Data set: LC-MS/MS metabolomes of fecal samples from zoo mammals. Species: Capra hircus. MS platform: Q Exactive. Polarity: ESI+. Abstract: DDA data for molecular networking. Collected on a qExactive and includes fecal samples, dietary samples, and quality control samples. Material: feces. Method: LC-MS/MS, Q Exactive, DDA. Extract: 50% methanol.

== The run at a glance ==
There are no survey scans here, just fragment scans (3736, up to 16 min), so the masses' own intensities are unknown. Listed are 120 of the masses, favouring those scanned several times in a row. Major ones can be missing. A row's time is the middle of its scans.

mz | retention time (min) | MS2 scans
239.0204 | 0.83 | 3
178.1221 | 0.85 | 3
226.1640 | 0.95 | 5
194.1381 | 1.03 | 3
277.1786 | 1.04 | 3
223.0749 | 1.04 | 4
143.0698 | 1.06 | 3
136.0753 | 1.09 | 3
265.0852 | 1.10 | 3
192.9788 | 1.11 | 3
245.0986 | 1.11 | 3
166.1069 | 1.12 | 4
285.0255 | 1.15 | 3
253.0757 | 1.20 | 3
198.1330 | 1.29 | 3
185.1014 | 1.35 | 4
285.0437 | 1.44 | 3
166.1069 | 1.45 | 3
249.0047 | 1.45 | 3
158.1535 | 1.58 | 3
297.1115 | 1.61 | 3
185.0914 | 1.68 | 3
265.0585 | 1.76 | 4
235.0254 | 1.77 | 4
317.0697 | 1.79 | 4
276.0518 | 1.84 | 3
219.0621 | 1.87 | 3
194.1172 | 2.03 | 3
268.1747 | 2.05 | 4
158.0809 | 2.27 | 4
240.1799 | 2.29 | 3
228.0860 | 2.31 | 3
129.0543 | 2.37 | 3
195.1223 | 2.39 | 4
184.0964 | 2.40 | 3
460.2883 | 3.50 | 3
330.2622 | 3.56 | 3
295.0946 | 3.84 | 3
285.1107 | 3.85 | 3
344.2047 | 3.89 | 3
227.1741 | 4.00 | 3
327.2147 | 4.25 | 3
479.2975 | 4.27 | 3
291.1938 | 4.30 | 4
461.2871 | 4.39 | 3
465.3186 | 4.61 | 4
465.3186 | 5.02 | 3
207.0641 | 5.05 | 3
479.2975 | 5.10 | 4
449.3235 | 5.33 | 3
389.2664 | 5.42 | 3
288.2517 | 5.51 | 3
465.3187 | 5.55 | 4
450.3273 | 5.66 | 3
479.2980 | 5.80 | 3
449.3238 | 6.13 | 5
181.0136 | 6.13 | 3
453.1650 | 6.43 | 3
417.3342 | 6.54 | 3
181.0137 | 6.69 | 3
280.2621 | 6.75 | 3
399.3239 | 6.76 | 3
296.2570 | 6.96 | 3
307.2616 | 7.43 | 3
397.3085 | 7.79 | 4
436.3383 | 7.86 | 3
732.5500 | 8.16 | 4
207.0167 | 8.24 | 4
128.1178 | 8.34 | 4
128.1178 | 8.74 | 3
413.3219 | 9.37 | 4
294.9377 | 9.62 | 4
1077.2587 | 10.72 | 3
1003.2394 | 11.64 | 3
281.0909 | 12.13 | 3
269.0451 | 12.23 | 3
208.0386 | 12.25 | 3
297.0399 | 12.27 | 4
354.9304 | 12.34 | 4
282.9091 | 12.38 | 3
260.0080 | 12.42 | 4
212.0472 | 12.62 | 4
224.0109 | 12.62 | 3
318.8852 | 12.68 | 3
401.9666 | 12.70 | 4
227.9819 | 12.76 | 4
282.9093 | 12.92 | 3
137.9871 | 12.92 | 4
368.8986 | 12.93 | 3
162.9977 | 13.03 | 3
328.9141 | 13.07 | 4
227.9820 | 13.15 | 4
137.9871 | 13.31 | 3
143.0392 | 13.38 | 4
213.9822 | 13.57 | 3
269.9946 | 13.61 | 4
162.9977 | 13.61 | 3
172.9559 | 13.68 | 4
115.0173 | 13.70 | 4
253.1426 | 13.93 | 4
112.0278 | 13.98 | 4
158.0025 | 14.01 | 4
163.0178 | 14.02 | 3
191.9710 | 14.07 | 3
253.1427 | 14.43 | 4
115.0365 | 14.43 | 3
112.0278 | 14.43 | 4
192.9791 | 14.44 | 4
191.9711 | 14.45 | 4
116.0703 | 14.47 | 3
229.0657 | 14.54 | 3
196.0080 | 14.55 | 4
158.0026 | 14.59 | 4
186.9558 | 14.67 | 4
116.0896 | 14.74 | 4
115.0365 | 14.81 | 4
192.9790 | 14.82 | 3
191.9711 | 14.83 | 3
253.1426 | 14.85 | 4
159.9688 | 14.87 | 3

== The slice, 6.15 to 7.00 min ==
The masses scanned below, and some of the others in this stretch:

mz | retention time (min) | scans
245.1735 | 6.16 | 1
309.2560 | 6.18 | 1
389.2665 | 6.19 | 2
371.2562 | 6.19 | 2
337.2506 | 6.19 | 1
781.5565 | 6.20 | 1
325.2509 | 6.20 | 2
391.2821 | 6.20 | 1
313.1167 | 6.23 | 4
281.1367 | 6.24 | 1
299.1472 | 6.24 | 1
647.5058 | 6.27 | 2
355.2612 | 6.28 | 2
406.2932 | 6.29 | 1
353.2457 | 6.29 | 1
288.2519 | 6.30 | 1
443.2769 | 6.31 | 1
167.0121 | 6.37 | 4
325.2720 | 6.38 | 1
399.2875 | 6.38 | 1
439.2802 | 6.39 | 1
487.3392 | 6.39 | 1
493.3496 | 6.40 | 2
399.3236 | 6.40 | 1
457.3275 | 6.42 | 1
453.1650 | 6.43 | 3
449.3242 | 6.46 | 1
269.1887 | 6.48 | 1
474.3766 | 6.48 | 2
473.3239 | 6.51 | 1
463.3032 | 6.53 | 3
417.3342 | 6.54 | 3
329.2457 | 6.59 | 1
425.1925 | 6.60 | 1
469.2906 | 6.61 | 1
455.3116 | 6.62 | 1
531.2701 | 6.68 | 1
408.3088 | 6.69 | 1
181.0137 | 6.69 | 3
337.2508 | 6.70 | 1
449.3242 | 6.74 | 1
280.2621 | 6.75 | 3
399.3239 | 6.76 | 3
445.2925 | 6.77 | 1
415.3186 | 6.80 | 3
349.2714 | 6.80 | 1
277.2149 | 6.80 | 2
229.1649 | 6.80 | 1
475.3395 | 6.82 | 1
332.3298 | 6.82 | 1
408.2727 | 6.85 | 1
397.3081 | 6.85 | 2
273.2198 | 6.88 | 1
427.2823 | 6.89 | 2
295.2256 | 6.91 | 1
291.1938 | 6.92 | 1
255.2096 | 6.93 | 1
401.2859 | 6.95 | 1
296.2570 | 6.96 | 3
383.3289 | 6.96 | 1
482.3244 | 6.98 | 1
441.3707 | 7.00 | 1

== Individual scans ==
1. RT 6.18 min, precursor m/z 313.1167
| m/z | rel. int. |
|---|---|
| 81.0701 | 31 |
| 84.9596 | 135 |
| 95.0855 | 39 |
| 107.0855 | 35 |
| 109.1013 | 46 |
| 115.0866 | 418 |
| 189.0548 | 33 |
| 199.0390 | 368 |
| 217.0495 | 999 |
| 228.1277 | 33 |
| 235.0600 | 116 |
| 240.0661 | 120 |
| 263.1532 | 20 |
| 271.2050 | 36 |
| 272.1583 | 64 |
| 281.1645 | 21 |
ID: Formula candidates: C17H17N2O4+ 0.57. Top candidate: [M+H]+ of C17H16N2O4. Assuming C17H17N2O4+: fragments: 240.0661 C14H10NO3+, 217.0495 C12H9O4+, 199.0390 C12H7O3+, 115.0866 C5H11N2O+. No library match.

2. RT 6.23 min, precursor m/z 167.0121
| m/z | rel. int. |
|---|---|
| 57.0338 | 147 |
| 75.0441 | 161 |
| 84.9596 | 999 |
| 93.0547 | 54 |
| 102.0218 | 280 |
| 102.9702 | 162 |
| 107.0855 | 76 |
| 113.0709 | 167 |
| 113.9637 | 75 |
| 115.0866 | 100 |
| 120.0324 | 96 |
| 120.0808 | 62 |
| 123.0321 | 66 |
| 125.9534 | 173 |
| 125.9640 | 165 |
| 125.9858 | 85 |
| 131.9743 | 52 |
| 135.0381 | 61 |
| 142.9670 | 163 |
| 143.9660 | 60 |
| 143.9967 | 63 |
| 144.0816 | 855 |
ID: Likely calcium adduct ion: CaC5H7N2O2+. (p = 0.60)

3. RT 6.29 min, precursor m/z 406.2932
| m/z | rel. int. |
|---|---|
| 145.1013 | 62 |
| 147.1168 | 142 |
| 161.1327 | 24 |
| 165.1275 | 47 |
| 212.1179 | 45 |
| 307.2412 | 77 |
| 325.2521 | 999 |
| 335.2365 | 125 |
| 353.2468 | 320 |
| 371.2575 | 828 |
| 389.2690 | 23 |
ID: Composition C24H40NO4+; not identified further. (p = 1.00). Likely class: Steroids and steroid derivatives.
Annotated peaks:
  m/z 145.1013 C11H13+
  m/z 147.1168 C11H15+
  m/z 165.1275 C11H17O+
  m/z 307.2412 C23H31+
  m/z 325.2521 C23H33O+
  m/z 335.2365 C24H31O+
  m/z 353.2468 C24H33O2+
  m/z 371.2575 C24H35O3+

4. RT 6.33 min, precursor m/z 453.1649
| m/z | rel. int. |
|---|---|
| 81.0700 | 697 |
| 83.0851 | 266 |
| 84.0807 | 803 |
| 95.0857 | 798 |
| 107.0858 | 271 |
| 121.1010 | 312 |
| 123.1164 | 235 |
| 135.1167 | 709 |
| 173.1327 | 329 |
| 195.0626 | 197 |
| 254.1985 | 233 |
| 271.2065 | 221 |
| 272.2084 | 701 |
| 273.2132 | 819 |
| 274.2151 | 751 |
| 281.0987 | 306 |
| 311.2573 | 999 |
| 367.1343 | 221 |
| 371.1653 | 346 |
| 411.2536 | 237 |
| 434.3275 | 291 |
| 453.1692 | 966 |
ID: Low-mass fragments fit 173.1327 C13H17+, 135.1167 C10H15+, 123.1164 C9H15+, 121.1010 C9H13+, 107.0858 C8H11+, 95.0857 C7H11+, 84.0807 C5H10N+, 83.0851 C6H11+, 81.0700 C6H9+. Often a marker: 84.0807 (lysine or pipecolate immonium); isomers are possible. Formula: undetermined. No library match.

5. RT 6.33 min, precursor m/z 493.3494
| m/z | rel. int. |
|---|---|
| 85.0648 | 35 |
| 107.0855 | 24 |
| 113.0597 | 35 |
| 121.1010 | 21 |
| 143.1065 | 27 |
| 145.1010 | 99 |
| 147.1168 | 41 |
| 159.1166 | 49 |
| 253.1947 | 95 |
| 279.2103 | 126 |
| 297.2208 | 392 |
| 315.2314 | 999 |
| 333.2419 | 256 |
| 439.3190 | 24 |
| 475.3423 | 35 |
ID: C29H49O6+; most likely C29H48O6 as [M+H]+. No structure assigned. (p = 0.75).
Annotated peaks:
  m/z 145.1010 C11H13+
  m/z 147.1168 C11H15+
  m/z 159.1166 C12H15+
  m/z 253.1947 C19H25+
  m/z 315.2314 C21H31O2+
  m/z 333.2419 C21H33O3+

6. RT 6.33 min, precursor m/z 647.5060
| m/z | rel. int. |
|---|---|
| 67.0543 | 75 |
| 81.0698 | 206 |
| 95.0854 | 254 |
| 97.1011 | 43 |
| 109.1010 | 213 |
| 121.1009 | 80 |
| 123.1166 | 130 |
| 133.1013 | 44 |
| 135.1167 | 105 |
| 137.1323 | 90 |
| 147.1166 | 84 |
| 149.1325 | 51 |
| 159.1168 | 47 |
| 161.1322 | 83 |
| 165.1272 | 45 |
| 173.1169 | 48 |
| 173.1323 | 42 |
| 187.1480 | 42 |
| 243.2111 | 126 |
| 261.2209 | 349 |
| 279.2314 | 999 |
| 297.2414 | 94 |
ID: Formula candidates: C36H71O9+ 0.82. Top candidate: [M+H]+ of C36H70O9. Assuming C36H71O9+: assigned ions: 297.2414 C18H33O3+, 279.2314 C18H31O2+, 261.2209 C18H29O+, 243.2111 C18H27+, 187.1480 C14H19+, 173.1323 C13H17+, 173.1169 C9H17O3+, 165.1272 C11H17O+, 161.1322 C12H17+, 159.1168 C12H15+, 149.1325 C11H17+, 147.1166 C11H15+, 137.1323 C10H17+, 135.1167 C10H15+, 133.1013 C10H13+, 123.1166 C9H15+, 121.1009 C9H13+, 109.1010 C8H13+, 97.1011 C7H13+, 95.0854 C7H11+, 81.0698 C6H9+, 67.0543 C5H7+. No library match.

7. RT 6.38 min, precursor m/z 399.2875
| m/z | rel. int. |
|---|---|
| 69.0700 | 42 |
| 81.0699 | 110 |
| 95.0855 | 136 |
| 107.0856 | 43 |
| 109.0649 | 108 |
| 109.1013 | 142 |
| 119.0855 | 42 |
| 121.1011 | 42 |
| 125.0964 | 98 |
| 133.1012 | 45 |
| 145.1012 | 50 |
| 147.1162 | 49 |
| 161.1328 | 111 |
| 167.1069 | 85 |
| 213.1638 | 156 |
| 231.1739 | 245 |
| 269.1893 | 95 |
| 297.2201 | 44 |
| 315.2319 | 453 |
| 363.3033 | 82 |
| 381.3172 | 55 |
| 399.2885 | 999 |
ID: Composition C26H39O3+; not identified further. (p = 0.99).
Annotated peaks:
  m/z 69.0700 C5H9+
  m/z 81.0699 C6H9+
  m/z 95.0855 C7H11+
  m/z 107.0856 C8H11+
  m/z 109.0649 C7H9O+
  m/z 109.1013 C8H13+
  m/z 119.0855 C9H11+
  m/z 121.1011 C9H13+
  m/z 125.0964 C8H13O+
  m/z 133.1012 C10H13+
  m/z 145.1012 C11H13+
  m/z 147.1162 C11H15+
  m/z 161.1328 C12H17+
  m/z 167.1069 C10H15O2+
  m/z 213.1638 C16H21+
  m/z 231.1739 C16H23O+
  m/z 269.1893 C19H25O+
  m/z 297.2201 C21H29O+
  m/z 315.2319 C21H31O2+
  m/z 399.2885 precursor

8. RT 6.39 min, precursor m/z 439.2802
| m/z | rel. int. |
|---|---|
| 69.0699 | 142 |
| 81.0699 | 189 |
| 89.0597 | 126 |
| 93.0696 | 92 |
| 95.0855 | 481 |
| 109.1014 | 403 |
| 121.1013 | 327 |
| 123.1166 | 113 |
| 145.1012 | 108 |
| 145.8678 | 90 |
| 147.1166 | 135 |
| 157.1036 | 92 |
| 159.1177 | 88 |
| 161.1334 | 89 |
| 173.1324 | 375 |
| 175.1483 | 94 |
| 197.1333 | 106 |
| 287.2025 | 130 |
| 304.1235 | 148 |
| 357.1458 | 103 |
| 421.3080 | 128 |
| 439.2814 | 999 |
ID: Ion formula probably C26H40NaO4+. (p = 0.59).
Annotated peaks:
  m/z 69.0699 C5H9+
  m/z 81.0699 C6H9+
  m/z 93.0696 C7H9+
  m/z 95.0855 C7H11+
  m/z 109.1014 C8H13+
  m/z 121.1013 C9H13+
  m/z 123.1166 C9H15+
  m/z 145.1012 C11H13+
  m/z 147.1166 C11H15+
  m/z 173.1324 C13H17+
  m/z 175.1483 C13H19+
  m/z 439.2814 precursor

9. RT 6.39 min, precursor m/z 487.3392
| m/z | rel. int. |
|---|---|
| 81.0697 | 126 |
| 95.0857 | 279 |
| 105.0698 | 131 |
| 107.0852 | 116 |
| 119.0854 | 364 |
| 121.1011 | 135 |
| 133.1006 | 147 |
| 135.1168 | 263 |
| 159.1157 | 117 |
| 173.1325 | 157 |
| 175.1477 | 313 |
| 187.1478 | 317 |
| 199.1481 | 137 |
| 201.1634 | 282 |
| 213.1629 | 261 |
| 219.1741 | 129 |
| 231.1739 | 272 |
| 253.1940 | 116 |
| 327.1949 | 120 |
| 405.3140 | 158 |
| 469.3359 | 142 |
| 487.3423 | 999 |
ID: C30H47O5+; most likely C30H46O5 as [M+H]+. No structure assigned. (p = 0.85).
Annotated peaks:
  m/z 81.0697 C6H9+
  m/z 95.0857 C7H11+
  m/z 105.0698 C8H9+
  m/z 107.0852 C8H11+
  m/z 119.0854 C9H11+
  m/z 121.1011 C9H13+
  m/z 133.1006 C10H13+
  m/z 135.1168 C10H15+
  m/z 173.1325 C13H17+
  m/z 175.1477 C13H19+
  m/z 187.1478 C14H19+
  m/z 199.1481 C15H19+
  m/z 201.1634 C15H21+
  m/z 213.1629 C16H21+
  m/z 219.1741 C15H23O+
  m/z 231.1739 C16H23O+
  m/z 253.1940 C19H25+
  m/z 327.1949 C21H27O3+
  m/z 405.3140 C29H41O+
  m/z 487.3423 precursor
Chance of each structure for C30H46O5 [M+H]+:
  0.17 Quillaic acid, CC1(C)CCC2(C(=O)O)C(O)CC3(C)C(=CCC4C5(C)CCC(O)C(C)(C=O)C5CCC43C)C2C1
  0.08 actinidic acid, C=C1CCC2(C(=O)O)CCC3(C)C(=CCC4C5(C)CC(O)C(O)C(C)(CO)C5CCC43C)C2C1C
  0.75 not listed

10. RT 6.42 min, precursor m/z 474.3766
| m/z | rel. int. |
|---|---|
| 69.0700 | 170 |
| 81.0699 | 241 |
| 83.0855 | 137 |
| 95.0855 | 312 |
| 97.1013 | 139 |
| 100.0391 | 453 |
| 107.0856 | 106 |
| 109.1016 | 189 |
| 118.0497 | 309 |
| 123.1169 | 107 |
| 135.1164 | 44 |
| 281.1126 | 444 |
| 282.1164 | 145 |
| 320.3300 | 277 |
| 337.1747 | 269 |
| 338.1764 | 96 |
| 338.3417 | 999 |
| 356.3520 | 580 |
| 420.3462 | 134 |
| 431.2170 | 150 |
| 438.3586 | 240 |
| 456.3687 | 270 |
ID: C26H52NO6+; most likely C26H51NO6 as [M+H]+. No structure assigned. (p = 0.85).
Annotated peaks:
  m/z 69.0700 C5H9+
  m/z 81.0699 C6H9+
  m/z 83.0855 C6H11+
  m/z 95.0855 C7H11+
  m/z 97.1013 C7H13+
  m/z 100.0391 C4H6NO2+
  m/z 107.0856 C8H11+
  m/z 109.1016 C8H13+
  m/z 118.0497 C4H8NO3+
  m/z 123.1169 C9H15+
  m/z 135.1164 C10H15+
  m/z 320.3300 C22H42N+
  m/z 338.3417 C22H44NO+
  m/z 356.3520 C22H46NO2+
  m/z 420.3462 C26H46NO3+
  m/z 438.3586 C26H48NO4+
  m/z 456.3687 C26H50NO5+

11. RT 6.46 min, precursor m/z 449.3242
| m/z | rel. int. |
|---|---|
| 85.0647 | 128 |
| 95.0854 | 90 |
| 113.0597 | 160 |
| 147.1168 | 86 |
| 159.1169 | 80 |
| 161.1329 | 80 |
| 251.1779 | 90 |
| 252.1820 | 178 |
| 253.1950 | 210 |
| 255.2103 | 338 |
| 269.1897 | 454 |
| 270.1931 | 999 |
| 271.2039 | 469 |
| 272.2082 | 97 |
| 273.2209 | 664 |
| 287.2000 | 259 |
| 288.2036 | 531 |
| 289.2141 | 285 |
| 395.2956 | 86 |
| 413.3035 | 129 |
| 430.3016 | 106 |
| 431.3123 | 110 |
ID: Composition C27H45O5+; not identified further. This ion alone may not settle the call.

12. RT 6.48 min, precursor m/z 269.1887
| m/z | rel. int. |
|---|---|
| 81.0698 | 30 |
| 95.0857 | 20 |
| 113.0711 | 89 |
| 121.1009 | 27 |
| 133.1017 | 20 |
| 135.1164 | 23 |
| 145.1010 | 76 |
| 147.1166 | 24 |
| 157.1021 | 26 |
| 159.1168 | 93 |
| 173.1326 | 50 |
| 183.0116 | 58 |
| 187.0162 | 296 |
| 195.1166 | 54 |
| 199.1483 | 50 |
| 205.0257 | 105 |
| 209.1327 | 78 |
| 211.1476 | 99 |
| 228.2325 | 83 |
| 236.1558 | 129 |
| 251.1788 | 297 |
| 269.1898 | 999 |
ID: Composition C19H25O+; not identified further. (p = 0.98).
Annotated peaks:
  m/z 81.0698 C6H9+
  m/z 95.0857 C7H11+
  m/z 121.1009 C9H13+
  m/z 133.1017 C10H13+
  m/z 135.1164 C10H15+
  m/z 145.1010 C11H13+
  m/z 147.1166 C11H15+
  m/z 159.1168 C12H15+
  m/z 173.1326 C13H17+
  m/z 195.1166 C15H15+
  m/z 199.1483 C15H19+
  m/z 209.1327 C16H17+
  m/z 211.1476 C16H19+
  m/z 236.1558 C18H20+•
  m/z 251.1788 C19H23+
  m/z 269.1898 precursor

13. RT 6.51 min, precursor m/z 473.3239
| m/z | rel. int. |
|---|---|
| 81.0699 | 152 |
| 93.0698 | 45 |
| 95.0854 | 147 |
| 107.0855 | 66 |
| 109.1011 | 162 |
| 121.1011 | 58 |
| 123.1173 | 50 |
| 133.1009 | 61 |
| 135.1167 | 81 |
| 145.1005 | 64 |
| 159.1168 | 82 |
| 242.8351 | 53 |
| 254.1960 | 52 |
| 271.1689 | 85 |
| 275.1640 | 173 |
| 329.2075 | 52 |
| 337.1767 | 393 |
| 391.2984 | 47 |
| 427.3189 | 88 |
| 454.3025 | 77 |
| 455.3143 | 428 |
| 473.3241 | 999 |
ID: Composition C29H45O5+; not identified further. (p = 0.97).
Annotated peaks:
  m/z 81.0699 C6H9+
  m/z 93.0698 C7H9+
  m/z 95.0854 C7H11+
  m/z 107.0855 C8H11+
  m/z 109.1011 C8H13+
  m/z 121.1011 C9H13+
  m/z 123.1173 C9H15+
  m/z 133.1009 C10H13+
  m/z 135.1167 C10H15+
  m/z 145.1005 C11H13+
  m/z 159.1168 C12H15+
  m/z 271.1689 C18H23O2+
  m/z 275.1640 C17H23O3+
  m/z 391.2984 C28H39O+
  m/z 427.3189 C28H43O3+
  m/z 455.3143 C29H43O4+
  m/z 473.3241 precursor

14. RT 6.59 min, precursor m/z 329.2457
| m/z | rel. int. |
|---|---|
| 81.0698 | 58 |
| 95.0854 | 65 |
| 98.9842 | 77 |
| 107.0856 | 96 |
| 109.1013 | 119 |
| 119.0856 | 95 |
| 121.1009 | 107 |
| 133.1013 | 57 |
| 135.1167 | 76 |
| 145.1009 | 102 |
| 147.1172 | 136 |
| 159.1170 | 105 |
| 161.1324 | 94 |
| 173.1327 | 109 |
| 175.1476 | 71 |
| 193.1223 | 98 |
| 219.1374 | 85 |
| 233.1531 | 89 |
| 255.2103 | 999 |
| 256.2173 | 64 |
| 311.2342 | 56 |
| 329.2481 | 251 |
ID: Composition C22H33O2+; not identified further. (p = 1.00). Likely class: Steroids and steroid derivatives.
Annotated peaks:
  m/z 81.0698 C6H9+
  m/z 95.0854 C7H11+
  m/z 107.0856 C8H11+
  m/z 109.1013 C8H13+
  m/z 119.0856 C9H11+
  m/z 121.1009 C9H13+
  m/z 133.1013 C10H13+
  m/z 135.1167 C10H15+
  m/z 145.1009 C11H13+
  m/z 147.1172 C11H15+
  m/z 159.1170 C12H15+
  m/z 161.1324 C12H17+
  m/z 173.1327 C13H17+
  m/z 175.1476 C13H19+
  m/z 193.1223 C12H17O2+
  m/z 219.1374 C14H19O2+
  m/z 233.1531 C15H21O2+
  m/z 255.2103 C19H27+
  m/z 329.2481 precursor

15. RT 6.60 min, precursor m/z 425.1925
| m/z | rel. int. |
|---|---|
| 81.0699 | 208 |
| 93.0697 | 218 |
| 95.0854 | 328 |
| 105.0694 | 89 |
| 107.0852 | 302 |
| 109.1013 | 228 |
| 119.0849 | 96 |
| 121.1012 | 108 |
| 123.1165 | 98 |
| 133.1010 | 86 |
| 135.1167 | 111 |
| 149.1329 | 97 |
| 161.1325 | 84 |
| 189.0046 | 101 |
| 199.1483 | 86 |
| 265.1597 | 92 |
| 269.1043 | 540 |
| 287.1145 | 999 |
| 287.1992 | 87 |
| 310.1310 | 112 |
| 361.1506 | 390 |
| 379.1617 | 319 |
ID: Low-mass fragments fit 161.1325 C12H17+, 149.1329 C11H17+, 135.1167 C10H15+, 133.1010 C10H13+, 123.1165 C9H15+, 121.1012 C9H13+, 119.0849 C9H11+, 109.1013 C8H13+, 107.0852 C8H11+, 105.0694 C8H9+, 95.0854 C7H11+, 93.0697 C7H9+, 81.0699 C6H9+. Formula: undetermined. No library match.

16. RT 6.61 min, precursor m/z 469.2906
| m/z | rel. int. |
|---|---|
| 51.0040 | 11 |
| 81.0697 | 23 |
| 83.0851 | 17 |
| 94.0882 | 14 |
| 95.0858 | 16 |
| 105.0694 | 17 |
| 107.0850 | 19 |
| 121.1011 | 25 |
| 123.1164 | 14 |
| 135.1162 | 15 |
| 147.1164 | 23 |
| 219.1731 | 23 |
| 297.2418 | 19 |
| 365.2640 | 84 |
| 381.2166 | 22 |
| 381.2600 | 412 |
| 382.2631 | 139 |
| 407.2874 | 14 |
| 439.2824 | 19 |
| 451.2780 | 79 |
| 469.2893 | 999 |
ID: Composition C27H42NaO5+; not identified further. This ion alone may not settle the call. (p = 0.96).
Annotated peaks:
  m/z 81.0697 C6H9+
  m/z 83.0851 C6H11+
  m/z 105.0694 C8H9+
  m/z 107.0850 C8H11+
  m/z 121.1011 C9H13+
  m/z 147.1164 C11H15+
  m/z 297.2418 C18H33O3+
  m/z 381.2600 C20H38NaO5+
  m/z 439.2824 C26H40NaO4+
  m/z 469.2893 precursor

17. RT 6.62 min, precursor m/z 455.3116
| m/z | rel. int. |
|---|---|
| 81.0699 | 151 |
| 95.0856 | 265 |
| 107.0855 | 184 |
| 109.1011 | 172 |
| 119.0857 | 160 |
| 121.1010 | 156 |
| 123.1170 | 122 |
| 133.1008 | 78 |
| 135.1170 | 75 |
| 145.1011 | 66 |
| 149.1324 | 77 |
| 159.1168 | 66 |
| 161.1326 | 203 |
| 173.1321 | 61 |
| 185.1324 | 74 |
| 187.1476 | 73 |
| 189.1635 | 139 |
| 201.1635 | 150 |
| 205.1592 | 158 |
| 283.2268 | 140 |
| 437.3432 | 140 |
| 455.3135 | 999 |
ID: Composition C29H43O4+; not identified further. (p = 1.00).
Annotated peaks:
  m/z 81.0699 C6H9+
  m/z 95.0856 C7H11+
  m/z 107.0855 C8H11+
  m/z 109.1011 C8H13+
  m/z 119.0857 C9H11+
  m/z 121.1010 C9H13+
  m/z 123.1170 C9H15+
  m/z 133.1008 C10H13+
  m/z 135.1170 C10H15+
  m/z 145.1011 C11H13+
  m/z 149.1324 C11H17+
  m/z 159.1168 C12H15+
  m/z 161.1326 C12H17+
  m/z 173.1321 C13H17+
  m/z 185.1324 C14H17+
  m/z 187.1476 C14H19+
  m/z 189.1635 C14H21+
  m/z 201.1635 C15H21+
  m/z 205.1592 C14H21O+
  m/z 283.2268 C17H31O3+
  m/z 455.3135 precursor

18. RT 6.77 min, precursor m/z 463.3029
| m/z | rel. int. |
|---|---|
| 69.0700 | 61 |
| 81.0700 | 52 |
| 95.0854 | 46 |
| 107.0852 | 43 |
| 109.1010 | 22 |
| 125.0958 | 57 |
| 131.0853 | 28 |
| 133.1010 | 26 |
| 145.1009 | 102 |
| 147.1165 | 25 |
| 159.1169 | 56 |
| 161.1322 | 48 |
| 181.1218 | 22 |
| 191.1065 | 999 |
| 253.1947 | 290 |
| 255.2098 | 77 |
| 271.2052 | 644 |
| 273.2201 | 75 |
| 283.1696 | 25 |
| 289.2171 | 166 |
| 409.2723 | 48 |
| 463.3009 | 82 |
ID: Ion formula probably C27H43O6+. (p = 0.81).
Annotated peaks:
  m/z 69.0700 C5H9+
  m/z 81.0700 C6H9+
  m/z 95.0854 C7H11+
  m/z 107.0852 C8H11+
  m/z 125.0958 C8H13O+
  m/z 145.1009 C11H13+
  m/z 159.1169 C12H15+
  m/z 161.1322 C12H17+
  m/z 191.1065 C12H15O2+
  m/z 253.1947 C19H25+
  m/z 255.2098 C19H27+
  m/z 271.2052 C19H27O+
  m/z 273.2201 C19H29O+
  m/z 289.2171 C19H29O2+
  m/z 409.2723 C27H37O3+
  m/z 463.3009 precursor

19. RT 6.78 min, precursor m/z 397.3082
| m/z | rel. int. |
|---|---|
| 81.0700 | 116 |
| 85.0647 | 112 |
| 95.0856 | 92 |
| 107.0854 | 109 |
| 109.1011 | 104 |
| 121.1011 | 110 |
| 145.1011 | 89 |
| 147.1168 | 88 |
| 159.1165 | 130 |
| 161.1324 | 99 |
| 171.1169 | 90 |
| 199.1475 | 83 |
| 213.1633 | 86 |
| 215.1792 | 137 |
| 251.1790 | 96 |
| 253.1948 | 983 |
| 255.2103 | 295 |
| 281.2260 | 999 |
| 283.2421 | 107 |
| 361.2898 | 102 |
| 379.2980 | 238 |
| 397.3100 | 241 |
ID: Composition C27H41O2+; not identified further. (p = 1.00). Likely class: Steroids and steroid derivatives. Possibly formed in the source.
Annotated peaks:
  m/z 81.0700 C6H9+
  m/z 85.0647 C5H9O+
  m/z 95.0856 C7H11+
  m/z 107.0854 C8H11+
  m/z 109.1011 C8H13+
  m/z 121.1011 C9H13+
  m/z 145.1011 C11H13+
  m/z 147.1168 C11H15+
  m/z 159.1165 C12H15+
  m/z 161.1324 C12H17+
  m/z 171.1169 C13H15+
  m/z 199.1475 C15H19+
  m/z 213.1633 C16H21+
  m/z 215.1792 C16H23+
  m/z 251.1790 C19H23+
  m/z 253.1948 C19H25+
  m/z 255.2103 C19H27+
  m/z 281.2260 C21H29+
  m/z 283.2421 C21H31+
  m/z 361.2898 C27H37+
  m/z 379.2980 C27H39O+
  m/z 397.3100 precursor

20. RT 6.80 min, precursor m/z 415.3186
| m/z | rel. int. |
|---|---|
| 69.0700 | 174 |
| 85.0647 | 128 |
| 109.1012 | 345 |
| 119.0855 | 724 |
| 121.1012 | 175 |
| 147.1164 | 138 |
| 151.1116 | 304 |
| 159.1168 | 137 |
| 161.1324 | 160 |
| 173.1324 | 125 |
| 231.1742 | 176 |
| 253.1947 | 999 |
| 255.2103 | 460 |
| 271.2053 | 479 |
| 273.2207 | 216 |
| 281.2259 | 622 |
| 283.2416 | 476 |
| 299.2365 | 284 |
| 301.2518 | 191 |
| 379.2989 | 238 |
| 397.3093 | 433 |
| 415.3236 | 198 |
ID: Composition C27H43O3+; not identified further. (p = 0.99).
Annotated peaks:
  m/z 69.0700 C5H9+
  m/z 85.0647 C5H9O+
  m/z 109.1012 C8H13+
  m/z 119.0855 C9H11+
  m/z 121.1012 C9H13+
  m/z 147.1164 C11H15+
  m/z 151.1116 C10H15O+
  m/z 159.1168 C12H15+
  m/z 161.1324 C12H17+
  m/z 173.1324 C13H17+
  m/z 231.1742 C16H23O+
  m/z 253.1947 C19H25+
  m/z 255.2103 C19H27+
  m/z 271.2053 C19H27O+
  m/z 273.2207 C19H29O+
  m/z 281.2259 C21H29+
  m/z 283.2416 C21H31+
  m/z 299.2365 C21H31O+
  m/z 301.2518 C21H33O+
  m/z 379.2989 C27H39O+
  m/z 397.3093 C27H41O2+
  m/z 415.3236 precursor

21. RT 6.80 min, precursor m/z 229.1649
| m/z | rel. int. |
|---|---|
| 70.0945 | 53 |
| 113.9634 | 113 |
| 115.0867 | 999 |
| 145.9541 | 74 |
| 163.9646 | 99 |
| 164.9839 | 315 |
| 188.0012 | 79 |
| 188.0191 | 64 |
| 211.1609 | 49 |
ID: Composition C10H21N4O2+; not identified further. (p = 0.99).
Annotated peaks:
  m/z 115.0867 C5H11N2O+

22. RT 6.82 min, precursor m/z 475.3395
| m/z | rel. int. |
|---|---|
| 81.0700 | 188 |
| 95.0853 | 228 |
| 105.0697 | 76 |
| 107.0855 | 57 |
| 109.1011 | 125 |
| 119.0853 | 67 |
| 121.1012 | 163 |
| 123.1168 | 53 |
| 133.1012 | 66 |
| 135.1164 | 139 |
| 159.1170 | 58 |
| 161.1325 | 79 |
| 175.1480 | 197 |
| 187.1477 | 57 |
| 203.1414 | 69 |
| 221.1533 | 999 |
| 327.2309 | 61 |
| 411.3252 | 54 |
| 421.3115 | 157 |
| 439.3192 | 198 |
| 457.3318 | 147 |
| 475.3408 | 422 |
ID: Composition C29H47O5+; not identified further. (p = 0.99).
Annotated peaks:
  m/z 81.0700 C6H9+
  m/z 95.0853 C7H11+
  m/z 105.0697 C8H9+
  m/z 107.0855 C8H11+
  m/z 109.1011 C8H13+
  m/z 119.0853 C9H11+
  m/z 121.1012 C9H13+
  m/z 123.1168 C9H15+
  m/z 133.1012 C10H13+
  m/z 135.1164 C10H15+
  m/z 159.1170 C12H15+
  m/z 161.1325 C12H17+
  m/z 175.1480 C13H19+
  m/z 187.1477 C14H19+
  m/z 221.1533 C14H21O2+
  m/z 327.2309 C22H31O2+
  m/z 411.3252 C28H43O2+
  m/z 421.3115 C29H41O2+
  m/z 439.3192 C29H43O3+
  m/z 457.3318 C29H45O4+
  m/z 475.3408 precursor

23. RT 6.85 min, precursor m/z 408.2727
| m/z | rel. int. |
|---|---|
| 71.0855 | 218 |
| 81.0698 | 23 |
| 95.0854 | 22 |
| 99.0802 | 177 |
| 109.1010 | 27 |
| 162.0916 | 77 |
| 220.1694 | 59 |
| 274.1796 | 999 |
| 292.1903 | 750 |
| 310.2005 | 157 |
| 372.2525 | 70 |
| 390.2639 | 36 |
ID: C23H38NO5+; most likely C23H37NO5 as [M+H]+. No structure assigned. (p = 0.85).
Annotated peaks:
  m/z 71.0855 C5H11+
  m/z 99.0802 C6H11O+
  m/z 162.0916 C10H12NO+
  m/z 220.1694 C14H22NO+
  m/z 274.1796 C17H24NO2+
  m/z 292.1903 C17H26NO3+
  m/z 310.2005 C17H28NO4+
  m/z 372.2525 C23H34NO3+

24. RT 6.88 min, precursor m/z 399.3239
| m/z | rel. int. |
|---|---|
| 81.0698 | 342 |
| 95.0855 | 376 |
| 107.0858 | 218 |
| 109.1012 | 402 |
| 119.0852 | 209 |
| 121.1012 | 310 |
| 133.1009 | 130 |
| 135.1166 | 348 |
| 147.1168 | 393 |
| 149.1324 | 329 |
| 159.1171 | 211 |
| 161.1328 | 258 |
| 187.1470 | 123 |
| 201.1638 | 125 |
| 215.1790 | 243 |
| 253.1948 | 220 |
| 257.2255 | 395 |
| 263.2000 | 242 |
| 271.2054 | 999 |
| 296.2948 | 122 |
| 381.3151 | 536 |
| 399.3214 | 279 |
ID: Composition C27H43O2+; not identified further. (p = 1.00). Likely class: Steroids and steroid derivatives.
Annotated peaks:
  m/z 81.0698 C6H9+
  m/z 95.0855 C7H11+
  m/z 107.0858 C8H11+
  m/z 109.1012 C8H13+
  m/z 119.0852 C9H11+
  m/z 121.1012 C9H13+
  m/z 133.1009 C10H13+
  m/z 135.1166 C10H15+
  m/z 147.1168 C11H15+
  m/z 149.1324 C11H17+
  m/z 159.1171 C12H15+
  m/z 161.1328 C12H17+
  m/z 187.1470 C14H19+
  m/z 201.1638 C15H21+
  m/z 215.1790 C16H23+
  m/z 253.1948 C19H25+
  m/z 257.2255 C19H29+
  m/z 263.2000 C17H27O2+
  m/z 271.2054 C19H27O+
  m/z 381.3151 C27H41O+
  m/z 399.3214 precursor

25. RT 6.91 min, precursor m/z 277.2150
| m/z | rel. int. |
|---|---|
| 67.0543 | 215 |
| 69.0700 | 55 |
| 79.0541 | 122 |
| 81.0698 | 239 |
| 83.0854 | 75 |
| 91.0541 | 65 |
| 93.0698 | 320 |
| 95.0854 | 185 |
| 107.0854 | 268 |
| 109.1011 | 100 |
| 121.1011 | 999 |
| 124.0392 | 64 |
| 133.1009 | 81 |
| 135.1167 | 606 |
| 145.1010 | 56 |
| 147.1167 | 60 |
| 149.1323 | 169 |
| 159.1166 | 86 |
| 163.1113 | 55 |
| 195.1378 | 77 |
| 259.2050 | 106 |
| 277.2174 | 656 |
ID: Composition C18H29O2+; not identified further. (p = 1.00). Likely class: Fatty Acyls.
Annotated peaks:
  m/z 67.0543 C5H7+
  m/z 69.0700 C5H9+
  m/z 79.0541 C6H7+
  m/z 81.0698 C6H9+
  m/z 83.0854 C6H11+
  m/z 91.0541 C7H7+
  m/z 93.0698 C7H9+
  m/z 95.0854 C7H11+
  m/z 107.0854 C8H11+
  m/z 109.1011 C8H13+
  m/z 121.1011 C9H13+
  m/z 133.1009 C10H13+
  m/z 135.1167 C10H15+
  m/z 145.1010 C11H13+
  m/z 147.1167 C11H15+
  m/z 149.1323 C11H17+
  m/z 159.1166 C12H15+
  m/z 163.1113 C11H15O+
  m/z 195.1378 C12H19O2+
  m/z 259.2050 C18H27O+
  m/z 277.2174 precursor

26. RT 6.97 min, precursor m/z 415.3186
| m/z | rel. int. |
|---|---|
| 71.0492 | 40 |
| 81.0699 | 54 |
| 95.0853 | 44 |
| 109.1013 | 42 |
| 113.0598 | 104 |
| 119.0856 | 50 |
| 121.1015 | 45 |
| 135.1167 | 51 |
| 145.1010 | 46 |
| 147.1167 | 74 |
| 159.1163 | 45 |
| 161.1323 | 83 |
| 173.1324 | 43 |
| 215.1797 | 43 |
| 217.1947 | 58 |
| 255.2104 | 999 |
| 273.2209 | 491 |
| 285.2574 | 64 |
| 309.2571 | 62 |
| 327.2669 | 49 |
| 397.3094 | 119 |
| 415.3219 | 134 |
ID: Composition C27H43O3+; not identified further. (p = 1.00).
Annotated peaks:
  m/z 81.0699 C6H9+
  m/z 95.0853 C7H11+
  m/z 109.1013 C8H13+
  m/z 113.0598 C6H9O2+
  m/z 119.0856 C9H11+
  m/z 121.1015 C9H13+
  m/z 135.1167 C10H15+
  m/z 145.1010 C11H13+
  m/z 147.1167 C11H15+
  m/z 159.1163 C12H15+
  m/z 161.1323 C12H17+
  m/z 173.1324 C13H17+
  m/z 215.1797 C16H23+
  m/z 217.1947 C16H25+
  m/z 255.2104 C19H27+
  m/z 273.2209 C19H29O+
  m/z 285.2574 C21H33+
  m/z 309.2571 C23H33+
  m/z 327.2669 C23H35O+
  m/z 397.3094 C27H41O2+
  m/z 415.3219 precursor

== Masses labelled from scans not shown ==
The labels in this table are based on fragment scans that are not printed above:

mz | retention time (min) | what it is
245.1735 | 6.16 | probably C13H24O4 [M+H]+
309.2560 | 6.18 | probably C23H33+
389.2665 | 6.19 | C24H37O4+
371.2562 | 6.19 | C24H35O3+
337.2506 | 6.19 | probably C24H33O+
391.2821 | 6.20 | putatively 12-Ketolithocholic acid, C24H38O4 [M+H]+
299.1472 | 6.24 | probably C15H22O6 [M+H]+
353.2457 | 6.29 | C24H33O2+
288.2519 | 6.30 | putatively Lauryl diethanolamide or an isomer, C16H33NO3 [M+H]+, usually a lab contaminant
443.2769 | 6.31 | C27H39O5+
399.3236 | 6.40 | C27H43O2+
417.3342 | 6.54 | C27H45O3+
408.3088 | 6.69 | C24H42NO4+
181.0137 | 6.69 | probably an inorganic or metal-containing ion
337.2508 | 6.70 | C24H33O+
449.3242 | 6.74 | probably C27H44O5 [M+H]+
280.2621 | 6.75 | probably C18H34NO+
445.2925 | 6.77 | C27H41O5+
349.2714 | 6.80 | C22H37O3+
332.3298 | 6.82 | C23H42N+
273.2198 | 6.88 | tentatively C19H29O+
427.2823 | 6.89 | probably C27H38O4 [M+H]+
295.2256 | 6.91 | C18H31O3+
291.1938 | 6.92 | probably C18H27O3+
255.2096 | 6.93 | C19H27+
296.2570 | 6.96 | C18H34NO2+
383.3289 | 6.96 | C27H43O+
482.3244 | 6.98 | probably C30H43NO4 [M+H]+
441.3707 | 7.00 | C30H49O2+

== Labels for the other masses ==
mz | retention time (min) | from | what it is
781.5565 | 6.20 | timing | probably [2M+H]+ of the molecule that gives 391.2821 (putatively 12-Ketolithocholic acid)
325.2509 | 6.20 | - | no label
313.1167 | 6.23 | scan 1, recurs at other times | no label (perhaps background, or a peak's tail)
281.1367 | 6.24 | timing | probably [M+H-H2O]+ of the molecule that gives 299.1472 (C15H22O6)
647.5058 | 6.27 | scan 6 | no label
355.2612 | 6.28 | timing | probably [M+H-2H2O]+ of the molecule that gives 391.2821 (putatively 12-Ketolithocholic acid)
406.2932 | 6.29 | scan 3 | C24H40NO4+
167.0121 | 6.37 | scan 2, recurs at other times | probably a calcium adduct ion (perhaps background, or a peak's tail)
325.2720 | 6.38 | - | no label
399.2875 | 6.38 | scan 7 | C26H39O3+
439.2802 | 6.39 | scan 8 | tentatively C26H40NaO4+
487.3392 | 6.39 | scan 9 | probably C30H46O5 [M+H]+
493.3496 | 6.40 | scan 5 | probably C29H48O6 [M+H]+
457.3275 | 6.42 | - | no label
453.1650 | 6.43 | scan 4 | no label
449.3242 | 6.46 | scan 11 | probably C27H45O5+
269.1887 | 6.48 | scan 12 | C19H25O+
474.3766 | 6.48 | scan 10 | probably C26H51NO6 [M+H]+
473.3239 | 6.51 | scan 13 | C29H45O5+
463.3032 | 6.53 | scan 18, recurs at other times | tentatively C27H43O6+ (perhaps background, or a peak's tail)
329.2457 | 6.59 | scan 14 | C22H33O2+
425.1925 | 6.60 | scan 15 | no label
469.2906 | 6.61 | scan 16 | probably C27H42NaO5+
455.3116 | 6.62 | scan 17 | C29H43O4+
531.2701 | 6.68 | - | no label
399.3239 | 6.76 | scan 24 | C27H43O2+
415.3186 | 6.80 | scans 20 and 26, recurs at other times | C27H43O3+ (perhaps background, or a peak's tail)
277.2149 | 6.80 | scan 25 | C18H29O2+
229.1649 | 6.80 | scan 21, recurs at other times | C10H21N4O2+ (perhaps background, or a peak's tail)
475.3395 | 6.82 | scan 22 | C29H47O5+
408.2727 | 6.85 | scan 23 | probably C23H37NO5 [M+H]+
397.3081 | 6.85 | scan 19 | C27H41O2+
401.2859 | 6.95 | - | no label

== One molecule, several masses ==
- At 6.20 min, 3 masses probably come from one molecule, putatively 12-Ketolithocholic acid (C24H38O4): 391.2821 [M+H]+, 355.2612 [M+H-2H2O]+ and 781.5565 [2M+H]+.
- At 6.24 min, 2 masses probably come from one molecule, C15H22O6: 299.1472 [M+H]+ and 281.1367 [M+H-H2O]+.